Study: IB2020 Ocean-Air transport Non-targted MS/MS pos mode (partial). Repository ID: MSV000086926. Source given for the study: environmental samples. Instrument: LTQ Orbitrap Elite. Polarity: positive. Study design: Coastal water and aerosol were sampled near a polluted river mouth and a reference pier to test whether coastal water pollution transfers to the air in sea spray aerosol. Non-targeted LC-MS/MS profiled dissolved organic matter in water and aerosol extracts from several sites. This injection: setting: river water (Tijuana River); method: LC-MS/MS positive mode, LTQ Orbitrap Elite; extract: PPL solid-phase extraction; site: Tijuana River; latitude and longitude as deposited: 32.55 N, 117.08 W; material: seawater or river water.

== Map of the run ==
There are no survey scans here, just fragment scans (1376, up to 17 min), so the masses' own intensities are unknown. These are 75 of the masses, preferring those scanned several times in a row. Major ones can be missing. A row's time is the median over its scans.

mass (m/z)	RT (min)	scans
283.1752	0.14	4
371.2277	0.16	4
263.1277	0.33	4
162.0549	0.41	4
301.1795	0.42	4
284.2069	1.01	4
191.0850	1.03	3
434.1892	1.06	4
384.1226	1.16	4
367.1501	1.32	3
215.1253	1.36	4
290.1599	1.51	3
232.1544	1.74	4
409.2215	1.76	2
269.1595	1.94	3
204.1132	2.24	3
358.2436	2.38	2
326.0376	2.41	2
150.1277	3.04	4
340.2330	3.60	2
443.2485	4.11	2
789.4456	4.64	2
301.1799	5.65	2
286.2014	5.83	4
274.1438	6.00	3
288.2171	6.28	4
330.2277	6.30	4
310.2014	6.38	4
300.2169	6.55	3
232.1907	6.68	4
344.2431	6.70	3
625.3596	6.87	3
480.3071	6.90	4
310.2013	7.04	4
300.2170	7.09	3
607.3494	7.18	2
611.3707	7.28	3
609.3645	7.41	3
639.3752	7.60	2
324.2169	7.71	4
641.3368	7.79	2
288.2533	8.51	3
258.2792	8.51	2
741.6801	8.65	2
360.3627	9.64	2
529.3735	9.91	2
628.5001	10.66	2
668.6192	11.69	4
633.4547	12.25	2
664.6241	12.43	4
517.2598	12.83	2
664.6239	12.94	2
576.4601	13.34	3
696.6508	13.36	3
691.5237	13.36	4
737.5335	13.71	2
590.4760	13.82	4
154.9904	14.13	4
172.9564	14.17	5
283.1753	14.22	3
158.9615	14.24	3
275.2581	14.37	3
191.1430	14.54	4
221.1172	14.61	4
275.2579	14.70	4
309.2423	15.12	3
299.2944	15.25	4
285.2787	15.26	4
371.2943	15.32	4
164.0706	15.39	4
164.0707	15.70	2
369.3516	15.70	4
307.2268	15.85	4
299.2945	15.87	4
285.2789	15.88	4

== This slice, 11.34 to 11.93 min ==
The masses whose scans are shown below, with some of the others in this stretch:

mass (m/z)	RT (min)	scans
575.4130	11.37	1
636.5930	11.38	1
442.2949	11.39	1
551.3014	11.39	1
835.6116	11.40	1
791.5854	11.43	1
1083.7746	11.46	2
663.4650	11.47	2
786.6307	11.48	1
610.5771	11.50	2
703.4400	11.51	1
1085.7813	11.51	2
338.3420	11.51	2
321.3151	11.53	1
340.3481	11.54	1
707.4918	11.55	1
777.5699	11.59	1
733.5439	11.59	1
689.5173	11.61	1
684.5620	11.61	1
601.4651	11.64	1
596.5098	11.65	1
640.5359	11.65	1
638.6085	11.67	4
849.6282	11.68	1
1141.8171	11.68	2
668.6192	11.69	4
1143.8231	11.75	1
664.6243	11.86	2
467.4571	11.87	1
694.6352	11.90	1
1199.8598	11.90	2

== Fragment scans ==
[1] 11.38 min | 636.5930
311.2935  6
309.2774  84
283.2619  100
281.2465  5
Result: Ion formula probably C40H78NO4+. Confidence 0.87. Class: Fatty Acyls.
Fragment ions: 281.2465: C18H33O2+; 283.2619: C18H35O2+; 309.2774: C20H37O2+; 311.2935: C20H39O2+

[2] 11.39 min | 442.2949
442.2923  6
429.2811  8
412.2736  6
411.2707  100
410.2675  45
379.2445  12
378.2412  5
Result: Ion formula probably C27H40NO4+. Much of the strong signal is not assigned to this ion.

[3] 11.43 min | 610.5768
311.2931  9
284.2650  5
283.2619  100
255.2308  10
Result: Ion formula probably C38H76NO4+. Confidence 0.82.
Ranked candidates for C38H76NO4 [M]+: bis(2-hexadecanoyloxyethyl)-dimethylazanium, CCCCCCCCCCCCCCCC(=O)OCC[N+](C)(C)CCOC(=O)CCCCCCCCCCCCCCC 0.36; not listed 0.64
Fragment ions: 255.2308: C16H31O2+; 283.2619: C18H35O2+; 311.2931: C20H39O2+

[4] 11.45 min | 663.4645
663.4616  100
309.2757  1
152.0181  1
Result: Ion C33H68NaO11+, likely [M+Na]+ of C33H68O11; structure open. Confidence 0.72. Class: Organooxygen compounds. Another ion of the same compound would help confirm this.
Fragment ions: 309.2757: C18H38NaO2+; 663.4616: precursor

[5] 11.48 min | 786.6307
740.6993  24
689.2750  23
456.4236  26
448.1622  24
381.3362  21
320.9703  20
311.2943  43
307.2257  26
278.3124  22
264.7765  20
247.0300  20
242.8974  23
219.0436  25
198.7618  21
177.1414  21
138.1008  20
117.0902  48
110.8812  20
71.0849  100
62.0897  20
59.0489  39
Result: By mass alone: 117.0902 C6H13O2+, 71.0849 C5H11+, 59.0489 C3H7O+. No confident formula. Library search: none.

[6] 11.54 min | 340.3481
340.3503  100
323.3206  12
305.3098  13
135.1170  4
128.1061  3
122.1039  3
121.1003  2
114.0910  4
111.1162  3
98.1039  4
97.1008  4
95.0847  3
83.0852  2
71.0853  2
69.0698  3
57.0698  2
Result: Mass differences fit NH3 to 323.3206, H2O + NH3 to 305.3098. By mass alone: 128.1061 C7H14NO+, 121.1003 C9H13+, 114.0910 C6H12NO+, 111.1162 C8H15+, 97.1008 C7H13+, 95.0847 C7H11+, 83.0852 C6H11+, 71.0853 C5H11+, 69.0698 C5H9+, 57.0698 C4H9+. No confident formula. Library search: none.

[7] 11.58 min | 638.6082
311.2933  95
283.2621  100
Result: Ion formula probably C40H80NO4+. Confidence 0.84.
Fragment ions: 283.2621: C18H35O2+; 311.2933: C20H39O2+

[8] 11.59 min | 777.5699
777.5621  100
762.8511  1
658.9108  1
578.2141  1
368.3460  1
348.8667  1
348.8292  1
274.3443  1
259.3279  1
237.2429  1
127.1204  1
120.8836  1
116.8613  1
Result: Composition C40H82NaO12+; not identified further. Another ion of the same compound would help confirm this.

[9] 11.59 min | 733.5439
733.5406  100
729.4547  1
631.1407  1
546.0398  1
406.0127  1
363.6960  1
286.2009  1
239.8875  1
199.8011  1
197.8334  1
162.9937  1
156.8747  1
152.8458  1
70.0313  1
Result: Composition C38H78NaO11+; not identified further. Another ion of the same compound would help confirm this.

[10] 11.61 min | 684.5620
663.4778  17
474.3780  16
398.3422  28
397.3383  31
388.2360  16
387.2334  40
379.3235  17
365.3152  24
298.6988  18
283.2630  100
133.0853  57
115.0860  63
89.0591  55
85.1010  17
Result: Ion formula probably C36H78NO10+.

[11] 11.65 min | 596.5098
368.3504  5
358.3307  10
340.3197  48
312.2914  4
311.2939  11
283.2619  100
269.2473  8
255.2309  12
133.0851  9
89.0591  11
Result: Ion formula probably C32H70NO8+. Confidence 0.67.
Ranked candidates for C32H66O8 [M+NH4]+: CCCCCCCCCCCCCCCCCCOCCOCCOCCOCCOCCOCCOCCO 0.48; not listed 0.52
Fragment ions: 255.2309: C16H31O2+; 283.2619: C18H35O2+; 311.2939: C20H39O2+

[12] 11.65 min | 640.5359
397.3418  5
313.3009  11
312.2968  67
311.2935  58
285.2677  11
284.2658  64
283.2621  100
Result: Tentatively CCCCCCCCCCCCCCCCCCOCCOCCOCCOCCOCCOCCOCCOCCO or a related isomer (C34H70O9, [M+NH4]+). Confidence 0.57. Class: Organooxygen compounds. A better scan would help confirm this.
Fragment ions: 283.2621: C18H35O2+; 311.2935: C20H39O2+

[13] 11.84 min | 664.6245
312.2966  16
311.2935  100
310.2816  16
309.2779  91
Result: Ranked ion formulas (unconfirmed): C42H82NO4+, score 0.80. Assuming C42H82NO4+: assigned ions: 311.2935 C20H39O2+, 309.2779 C20H37O2+. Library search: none.

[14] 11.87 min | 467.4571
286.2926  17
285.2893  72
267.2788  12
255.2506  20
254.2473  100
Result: Ion C29H59N2O2+, likely [M+H]+ of C29H58N2O2; structure open. Confidence 0.92. Class: Fatty Acyls.
Ranked candidates for C29H58N2O2 [M+H]+: CCCCCCCCCCCC(=O)N(C)CCCN(C)C(=O)CCCCCCCCCCC (in silico) 0.21; not listed 0.79
Fragment ions: 254.2473: C16H32NO+; 267.2788: C17H35N2+; 285.2893: C17H37N2O+ (loss of C12H22O)

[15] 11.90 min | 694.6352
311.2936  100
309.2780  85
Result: Ion formula probably C43H84NO5+.
Fragment ions: 309.2780: C20H37O2+; 311.2936: C20H39O2+

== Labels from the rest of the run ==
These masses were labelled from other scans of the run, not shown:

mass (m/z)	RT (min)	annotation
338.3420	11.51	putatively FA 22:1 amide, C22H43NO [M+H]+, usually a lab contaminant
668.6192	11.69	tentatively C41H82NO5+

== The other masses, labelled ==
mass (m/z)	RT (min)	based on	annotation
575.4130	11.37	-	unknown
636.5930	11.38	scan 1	tentatively C40H78NO4+
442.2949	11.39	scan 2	tentatively C27H40NO4+ (the spectrum may be mixed)
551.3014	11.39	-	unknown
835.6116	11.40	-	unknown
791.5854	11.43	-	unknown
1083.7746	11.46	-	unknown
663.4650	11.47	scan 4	probably C33H68O11 [M+Na]+
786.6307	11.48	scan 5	unknown
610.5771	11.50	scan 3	tentatively C38H76NO4+
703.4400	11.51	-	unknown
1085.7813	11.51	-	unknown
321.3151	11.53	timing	probably [M+H-NH3]+ of the molecule that gives 338.3420 (putatively FA 22:1 amide), usually a lab contaminant
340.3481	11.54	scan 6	unknown
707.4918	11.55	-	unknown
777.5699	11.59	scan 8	probably C40H82NaO12+
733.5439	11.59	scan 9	probably C38H78NaO11+
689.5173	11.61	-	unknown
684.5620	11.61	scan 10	tentatively C36H78NO10+
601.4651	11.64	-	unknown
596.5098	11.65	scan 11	tentatively C32H70NO8+
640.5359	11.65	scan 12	tentatively CCCCCCCCCCCCCCCCCCOCCOCCOCCOCCOCCOCCOCCOCCO or an isomer, C34H70O9 [M+NH4]+, usually a lab contaminant
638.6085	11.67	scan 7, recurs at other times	tentatively C40H80NO4+ (perhaps background, or a peak's tail)
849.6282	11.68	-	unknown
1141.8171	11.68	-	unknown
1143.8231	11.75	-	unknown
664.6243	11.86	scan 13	unknown
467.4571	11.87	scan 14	probably C29H58N2O2 [M+H]+
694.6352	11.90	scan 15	tentatively C43H84NO5+
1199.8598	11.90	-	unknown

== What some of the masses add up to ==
- At 11.51 min, 2 masses probably come from one molecule, putatively FA 22:1 amide (C22H43NO), usually a lab contaminant: 338.3420 [M+H]+ and 321.3151 [M+H-NH3]+.